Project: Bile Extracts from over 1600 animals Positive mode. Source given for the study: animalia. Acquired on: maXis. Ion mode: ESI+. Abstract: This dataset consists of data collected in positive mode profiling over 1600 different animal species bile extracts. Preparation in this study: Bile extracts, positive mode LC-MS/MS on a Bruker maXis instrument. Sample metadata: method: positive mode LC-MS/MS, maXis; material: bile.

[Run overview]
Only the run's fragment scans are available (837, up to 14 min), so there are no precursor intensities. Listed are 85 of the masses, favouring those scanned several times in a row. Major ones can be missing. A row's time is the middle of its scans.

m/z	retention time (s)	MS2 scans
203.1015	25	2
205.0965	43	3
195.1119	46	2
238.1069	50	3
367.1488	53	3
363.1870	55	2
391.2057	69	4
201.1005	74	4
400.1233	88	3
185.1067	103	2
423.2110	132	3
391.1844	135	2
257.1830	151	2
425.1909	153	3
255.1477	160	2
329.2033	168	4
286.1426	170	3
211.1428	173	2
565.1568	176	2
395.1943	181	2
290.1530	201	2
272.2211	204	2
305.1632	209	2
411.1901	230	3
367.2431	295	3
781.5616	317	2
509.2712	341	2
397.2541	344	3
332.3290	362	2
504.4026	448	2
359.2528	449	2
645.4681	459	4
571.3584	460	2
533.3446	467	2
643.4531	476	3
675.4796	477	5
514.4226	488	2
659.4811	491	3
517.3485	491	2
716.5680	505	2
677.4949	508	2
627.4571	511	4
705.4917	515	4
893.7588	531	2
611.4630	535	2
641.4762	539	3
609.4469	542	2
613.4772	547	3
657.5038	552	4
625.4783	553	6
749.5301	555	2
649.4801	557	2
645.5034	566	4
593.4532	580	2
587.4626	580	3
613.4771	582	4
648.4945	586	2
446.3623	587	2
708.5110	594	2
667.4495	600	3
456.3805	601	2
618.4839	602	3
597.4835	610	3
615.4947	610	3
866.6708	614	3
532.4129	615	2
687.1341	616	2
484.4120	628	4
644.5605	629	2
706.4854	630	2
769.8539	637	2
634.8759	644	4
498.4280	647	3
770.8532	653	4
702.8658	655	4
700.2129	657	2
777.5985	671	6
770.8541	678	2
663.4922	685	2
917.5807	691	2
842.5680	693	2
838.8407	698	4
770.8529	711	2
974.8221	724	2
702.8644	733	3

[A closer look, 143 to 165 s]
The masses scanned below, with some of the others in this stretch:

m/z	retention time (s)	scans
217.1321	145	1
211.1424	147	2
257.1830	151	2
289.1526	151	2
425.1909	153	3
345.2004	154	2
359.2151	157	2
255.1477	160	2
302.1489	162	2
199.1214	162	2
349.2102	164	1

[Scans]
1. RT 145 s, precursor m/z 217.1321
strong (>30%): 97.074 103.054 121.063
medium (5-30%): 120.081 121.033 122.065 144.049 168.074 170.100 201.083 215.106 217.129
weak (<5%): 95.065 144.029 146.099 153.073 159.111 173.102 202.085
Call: Ion formula probably C13H17N2O+. The call may need more than this one scan.
Annotated peaks: m/z 103.054 C8H7+; m/z 120.081 C8H10N+ (C5H7NO lost); m/z 121.063 C8H9O+ (C5H8N2 lost)

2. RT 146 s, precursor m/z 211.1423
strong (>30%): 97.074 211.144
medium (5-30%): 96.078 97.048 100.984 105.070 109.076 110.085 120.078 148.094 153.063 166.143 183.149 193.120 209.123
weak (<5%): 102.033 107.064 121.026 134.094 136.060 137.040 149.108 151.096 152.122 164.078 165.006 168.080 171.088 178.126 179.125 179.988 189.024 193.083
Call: Ion formula probably C11H19N2O2+. A better scan would help confirm this.

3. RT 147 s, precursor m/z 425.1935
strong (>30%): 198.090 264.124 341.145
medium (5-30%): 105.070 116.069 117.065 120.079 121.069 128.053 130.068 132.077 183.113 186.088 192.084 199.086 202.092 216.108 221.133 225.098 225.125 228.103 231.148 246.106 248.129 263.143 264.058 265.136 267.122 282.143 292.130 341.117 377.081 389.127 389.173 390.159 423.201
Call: Likely formula C20H28N2O8 ([M+H]+, ion C20H29N2O8+). Class: Carboxylic acids and derivatives. A better scan would help confirm this.
Candidates for C20H28N2O8 [M+H]+, with the chance of each: O=C(CNC(Cc1ccccc1)C(=O)N1CCCC1C(=O)O)C(O)C(O)C(O)CO (in silico), p=0.16; O=C(O)C1CCCN1C(=O)C(Cc1ccccc1)NCC1(O)OC(CO)C(O)C1O (in silico), p=0.03; something else, p=0.81
Annotated peaks: m/z 105.070 C8H9+; m/z 116.069 C5H10NO2+; m/z 117.065 C4H9N2O2+; m/z 120.079 C8H10N+; m/z 183.113 C9H15N2O2+; m/z 192.084 C7H14NO5+; m/z 198.090 C13H12NO+; m/z 199.086 C12H11N2O+; m/z 221.133 C17H17+; m/z 225.125 C16H17O+; m/z 231.148 C14H19N2O+; m/z 263.143 C19H19O+; m/z 265.136 C10H21N2O6+; m/z 267.122 C14H19O5+; m/z 292.130 C19H18NO2+

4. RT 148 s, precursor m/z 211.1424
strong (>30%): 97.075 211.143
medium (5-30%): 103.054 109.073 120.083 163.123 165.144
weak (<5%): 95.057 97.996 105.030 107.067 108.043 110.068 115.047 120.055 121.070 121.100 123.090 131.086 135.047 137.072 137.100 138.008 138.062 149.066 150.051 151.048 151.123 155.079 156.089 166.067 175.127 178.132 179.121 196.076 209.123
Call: Ion formula probably C11H19N2O2+.
Annotated peaks: m/z 97.075 C5H9N2+; m/z 103.054 C8H7+; m/z 123.090 C7H11N2+ (C4H8O2 lost); m/z 131.086 C10H11+; m/z 151.123 C9H15N2+ (C2H4O2 lost); m/z 155.079 C7H11N2O2+ (C4H8 lost); m/z 163.123 C10H15N2+ (CH4O2 lost); m/z 211.143 precursor

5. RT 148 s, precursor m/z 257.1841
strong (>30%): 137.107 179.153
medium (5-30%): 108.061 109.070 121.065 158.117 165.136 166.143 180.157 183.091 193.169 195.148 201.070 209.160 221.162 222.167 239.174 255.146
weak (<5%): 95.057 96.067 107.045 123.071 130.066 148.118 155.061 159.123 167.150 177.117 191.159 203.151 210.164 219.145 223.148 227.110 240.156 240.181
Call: Mass differences fit H2O to 239.174, 2 H2O to 221.162, CH2O2 + H2O to 193.169. Formula candidates: C13H25N2O3+, score 0.94. Top candidate: [M+H]+ of C13H24N2O3. Under C13H25N2O3+: assigned ions: 239.174 C13H23N2O2+, 221.162 C13H21N2O+, 195.148 C11H19N2O+, 193.169 C12H21N2+, 179.153 C11H19N2+, 158.117 C8H16NO2+, 137.107 C8H13N2+, 121.065 C8H9O+. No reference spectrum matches.

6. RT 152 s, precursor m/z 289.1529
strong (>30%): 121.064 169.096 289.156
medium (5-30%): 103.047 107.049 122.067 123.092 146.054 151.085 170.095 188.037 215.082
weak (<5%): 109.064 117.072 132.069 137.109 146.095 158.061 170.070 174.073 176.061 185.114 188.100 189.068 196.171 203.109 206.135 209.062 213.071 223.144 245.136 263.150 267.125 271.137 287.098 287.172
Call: Formula candidates: C16H21N2O3+, score 0.66. Top candidate: [M+H]+ of C16H20N2O3. Under C16H21N2O3+: assigned ions: 215.082 C12H11N2O2+, 189.068 C15H9+, 170.095 C12H12N+, 169.096 C8H13N2O2+, 151.085 C8H11N2O+, 123.092 C7H11N2+, 121.064 C8H9O+, 109.064 C7H9O+, 107.049 C7H7O+. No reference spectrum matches.

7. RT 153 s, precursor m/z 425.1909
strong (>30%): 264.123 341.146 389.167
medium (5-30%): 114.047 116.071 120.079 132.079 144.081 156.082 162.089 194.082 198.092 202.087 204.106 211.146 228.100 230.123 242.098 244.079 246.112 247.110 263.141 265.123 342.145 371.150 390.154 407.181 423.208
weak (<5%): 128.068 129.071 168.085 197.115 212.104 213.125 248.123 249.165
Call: Likely formula C20H28N2O8 ([M+H]+, ion C20H29N2O8+). Class: Carboxylic acids and derivatives.
Candidates for C20H28N2O8 [M+H]+, with the chance of each: O=C(CNC(Cc1ccccc1)C(=O)N1CCCC1C(=O)O)C(O)C(O)C(O)CO (in silico), p=0.19; O=C(O)C1CCCN1C(=O)C(Cc1ccccc1)NCC1(O)OC(CO)C(O)C1O (in silico), p=0.04; something else, p=0.77
Annotated peaks: m/z 116.071 C5H10NO2+; m/z 120.079 C8H10N+; m/z 132.079 C9H10N+; m/z 162.089 C10H12NO+; m/z 168.085 C5H14NO5+; m/z 197.115 C11H17O3+; m/z 211.146 C16H19+; m/z 212.104 C14H14NO+; m/z 213.125 C15H17O+; m/z 228.100 C14H14NO2+; m/z 244.079 C10H14NO6+; m/z 246.112 C14H16NO3+; m/z 247.110 C18H15O+; m/z 263.141 C19H19O+; m/z 264.123 C14H18NO4+; m/z 265.123 C18H17O2+; m/z 341.146 C19H21N2O4+; m/z 389.167 C20H25N2O6+ (2 H2O lost); m/z 390.154 C20H24NO7+ (H2O + NH3 lost); m/z 407.181 C20H27N2O7+ (H2O lost)

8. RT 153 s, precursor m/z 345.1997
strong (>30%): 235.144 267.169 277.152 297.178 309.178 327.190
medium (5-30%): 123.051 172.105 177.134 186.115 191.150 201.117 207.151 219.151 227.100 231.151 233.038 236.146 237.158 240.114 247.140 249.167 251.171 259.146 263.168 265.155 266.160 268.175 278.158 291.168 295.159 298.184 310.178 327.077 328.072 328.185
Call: Mass differences fit H2O to 327.190, 2 H2O to 309.178, 3 H2O to 291.168. Formula candidates: C16H29N2O6+, score 0.71. Top candidate: [M+H]+ of C16H28N2O6. Under C16H29N2O6+: assigned product ions: 327.190 C16H27N2O5+, 309.178 C16H25N2O4+, 297.178 C15H25N2O4+, 291.168 C16H23N2O3+, 277.152 C15H21N2O3+, 267.169 C14H23N2O3+, 265.155 C14H21N2O3+, 249.167 C12H25O5+, 237.158 C13H21N2O2+, 235.144 C13H19N2O2+, 227.100 C10H15N2O4+. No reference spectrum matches.

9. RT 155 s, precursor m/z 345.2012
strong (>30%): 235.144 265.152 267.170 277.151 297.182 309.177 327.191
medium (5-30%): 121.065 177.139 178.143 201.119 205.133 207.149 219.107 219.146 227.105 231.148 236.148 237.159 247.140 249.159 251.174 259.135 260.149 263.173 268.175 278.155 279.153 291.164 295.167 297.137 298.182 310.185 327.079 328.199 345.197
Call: Mass differences fit H2O to 327.191. Formula candidates: C16H29N2O6+, score 0.77. Top candidate: [M+H]+ of C16H28N2O6. Under C16H29N2O6+: assigned product ions: 327.191 C16H27N2O5+, 309.177 C16H25N2O4+, 277.151 C15H21N2O3+, 267.170 C14H23N2O3+, 265.152 C14H21N2O3+, 263.173 C15H23N2O2+, 260.149 C12H22NO5+, 251.174 C14H23N2O2+, 249.159 C14H21N2O2+, 237.159 C13H21N2O2+, 235.144 C13H19N2O2+, 231.148 C14H19N2O+, 227.105 C15H15O2+, 219.146 C13H19N2O+, 207.149 C12H19N2O+, 177.139 C11H17N2+, 121.065 C8H9O+. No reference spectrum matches.

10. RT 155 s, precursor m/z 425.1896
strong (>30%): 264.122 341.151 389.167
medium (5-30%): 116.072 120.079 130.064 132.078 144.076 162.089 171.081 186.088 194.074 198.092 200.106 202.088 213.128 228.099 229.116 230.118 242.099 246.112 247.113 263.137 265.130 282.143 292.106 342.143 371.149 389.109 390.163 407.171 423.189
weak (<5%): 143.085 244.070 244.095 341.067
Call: Likely formula C20H28N2O8 ([M+H]+, ion C20H29N2O8+). Class: Carboxylic acids and derivatives.
Candidates for C20H28N2O8 [M+H]+, with the chance of each: O=C(CNC(Cc1ccccc1)C(=O)N1CCCC1C(=O)O)C(O)C(O)C(O)CO (in silico), p=0.19; O=C(O)C1CCCN1C(=O)C(Cc1ccccc1)NCC1(O)OC(CO)C(O)C1O (in silico), p=0.04; something else, p=0.77
Annotated peaks: m/z 120.079 C8H10N+; m/z 130.064 C9H8N+; m/z 132.078 C9H10N+; m/z 143.085 C11H11+; m/z 162.089 C10H12NO+; m/z 171.081 C12H11O+; m/z 186.088 C12H12NO+; m/z 200.106 C13H14NO+; m/z 213.128 C15H17O+; m/z 228.099 C14H14NO2+; m/z 229.116 C10H17N2O4+; m/z 230.118 C14H16NO2+; m/z 242.099 C11H16NO5+; m/z 244.095 C14H14NO3+; m/z 246.112 C14H16NO3+; m/z 263.137 C14H19N2O3+; m/z 264.122 C14H18NO4+; m/z 265.130 C17H17N2O+; m/z 341.151 C19H21N2O4+; m/z 389.167 C20H25N2O6+ (2 H2O lost)

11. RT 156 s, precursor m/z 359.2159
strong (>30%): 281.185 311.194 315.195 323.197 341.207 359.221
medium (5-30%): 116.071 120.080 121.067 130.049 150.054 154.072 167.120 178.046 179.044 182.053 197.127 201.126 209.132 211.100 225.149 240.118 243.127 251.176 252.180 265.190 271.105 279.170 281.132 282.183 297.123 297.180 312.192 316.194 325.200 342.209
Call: Formula candidates: C17H31N2O6+, score 0.70. Top candidate: [M+H]+ of C17H30N2O6. Under C17H31N2O6+: fragment formulas: 341.207 C17H29N2O5+, 323.197 C17H27N2O4+, 311.194 C16H27N2O4+, 297.180 C15H25N2O4+, 281.185 C15H25N2O3+, 279.170 C15H23N2O3+, 265.190 C15H25N2O2+, 252.180 C11H26NO5+, 251.176 C14H23N2O2+, 225.149 C13H21O3+, 209.132 C16H17+, 201.126 C14H17O+, 197.127 C10H17N2O2+, 179.044 C8H7N2O3+, 150.054 C8H8NO2+, 130.049 C5H8NO3+, 120.080 C8H10N+, 116.071 C5H10NO2+. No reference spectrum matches.

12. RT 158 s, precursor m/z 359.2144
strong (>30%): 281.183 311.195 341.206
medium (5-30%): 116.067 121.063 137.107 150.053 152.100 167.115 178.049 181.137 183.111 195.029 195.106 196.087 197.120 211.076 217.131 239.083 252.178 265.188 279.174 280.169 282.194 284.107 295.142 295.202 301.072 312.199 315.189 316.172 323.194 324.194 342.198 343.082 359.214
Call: Mass differences fit 2 H2O to 323.194. By mass alone: 137.107 C8H13N2+. Formula candidates: C17H31N2O6+, score 0.41. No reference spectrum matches.

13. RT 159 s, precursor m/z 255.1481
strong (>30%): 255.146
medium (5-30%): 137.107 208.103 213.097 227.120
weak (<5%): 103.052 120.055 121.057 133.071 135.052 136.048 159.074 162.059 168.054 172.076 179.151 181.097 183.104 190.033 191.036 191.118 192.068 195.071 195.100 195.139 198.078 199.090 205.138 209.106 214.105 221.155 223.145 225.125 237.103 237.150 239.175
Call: Ion formula probably C16H19N2O+. A better scan would help confirm this.

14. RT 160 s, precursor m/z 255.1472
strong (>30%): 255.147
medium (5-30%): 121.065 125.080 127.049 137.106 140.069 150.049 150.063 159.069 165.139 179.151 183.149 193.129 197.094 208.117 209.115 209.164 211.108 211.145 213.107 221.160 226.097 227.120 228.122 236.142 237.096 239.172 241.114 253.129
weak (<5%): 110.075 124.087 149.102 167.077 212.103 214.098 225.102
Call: Ion formula probably C16H19N2O+. A better scan would help confirm this.

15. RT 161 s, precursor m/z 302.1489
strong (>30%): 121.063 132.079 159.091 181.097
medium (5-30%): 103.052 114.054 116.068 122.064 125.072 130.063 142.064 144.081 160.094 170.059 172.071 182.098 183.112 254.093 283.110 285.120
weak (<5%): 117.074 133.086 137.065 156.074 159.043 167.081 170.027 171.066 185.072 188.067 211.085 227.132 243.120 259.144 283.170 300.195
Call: [M+H]+ of C16H19N3O3: trp-pro, NC(Cc1c[nH]c2ccccc12)C(=O)N1CCCC1C(=O)O, or an isomer much like it. Class: Carboxylic acids and derivatives.
Annotated peaks: m/z 103.052 C8H7+; m/z 114.054 C5H8NO2+; m/z 121.063 C8H9O+; m/z 125.072 C6H9N2O+; m/z 130.063 C9H8N+; m/z 132.079 C9H10N+; m/z 142.064 C10H8N+; m/z 144.081 C10H10N+; m/z 159.091 C10H11N2+; m/z 167.081 C8H11N2O2+; m/z 170.059 C11H8NO+; m/z 172.071 C6H10N3O3+; m/z 181.097 C9H13N2O2+; m/z 183.112 C9H15N2O2+; m/z 259.144 C15H19N2O2+ (HNCO lost); m/z 285.120 C16H17N2O3+ (NH3 lost)

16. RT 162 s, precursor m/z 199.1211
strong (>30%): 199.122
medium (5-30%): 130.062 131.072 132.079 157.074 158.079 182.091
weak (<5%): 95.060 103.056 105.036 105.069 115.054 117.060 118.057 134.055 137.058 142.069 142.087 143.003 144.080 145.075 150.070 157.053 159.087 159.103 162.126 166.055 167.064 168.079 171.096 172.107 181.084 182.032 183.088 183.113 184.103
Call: Composition C13H15N2+; not identified further. A better scan would help confirm this.

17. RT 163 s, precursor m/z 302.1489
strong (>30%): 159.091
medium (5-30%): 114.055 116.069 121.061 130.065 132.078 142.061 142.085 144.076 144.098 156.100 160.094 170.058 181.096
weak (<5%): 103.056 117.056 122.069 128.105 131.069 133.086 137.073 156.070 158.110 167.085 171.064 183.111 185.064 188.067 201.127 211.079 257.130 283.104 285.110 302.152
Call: [M+H]+ of C16H19N3O3; probably trp-pro, NC(Cc1c[nH]c2ccccc12)C(=O)N1CCCC1C(=O)O or a near isomer. Class: Carboxylic acids and derivatives.
Annotated peaks: m/z 114.055 C5H8NO2+; m/z 116.069 C5H10NO2+; m/z 121.061 C3H9N2O3+; m/z 130.065 C9H8N+; m/z 132.078 C9H10N+; m/z 142.061 C5H8N3O2+; m/z 142.085 C7H12NO2+; m/z 144.076 C5H10N3O2+; m/z 156.100 C8H14NO2+; m/z 159.091 C10H11N2+; m/z 170.058 C11H8NO+; m/z 181.096 C9H13N2O2+; m/z 183.111 C9H15N2O2+

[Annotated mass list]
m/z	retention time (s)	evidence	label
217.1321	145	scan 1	tentatively C13H17N2O+
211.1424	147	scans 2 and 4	tentatively C11H19N2O2+
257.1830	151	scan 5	unlabelled
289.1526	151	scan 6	unlabelled
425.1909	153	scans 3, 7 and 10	probably C20H28N2O8 [M+H]+
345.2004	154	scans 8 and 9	unlabelled
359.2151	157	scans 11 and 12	unlabelled
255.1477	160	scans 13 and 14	tentatively C16H19N2O+
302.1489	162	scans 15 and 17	trp-pro or an isomer, C16H19N3O3 [M+H]+
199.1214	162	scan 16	probably C13H15N2+
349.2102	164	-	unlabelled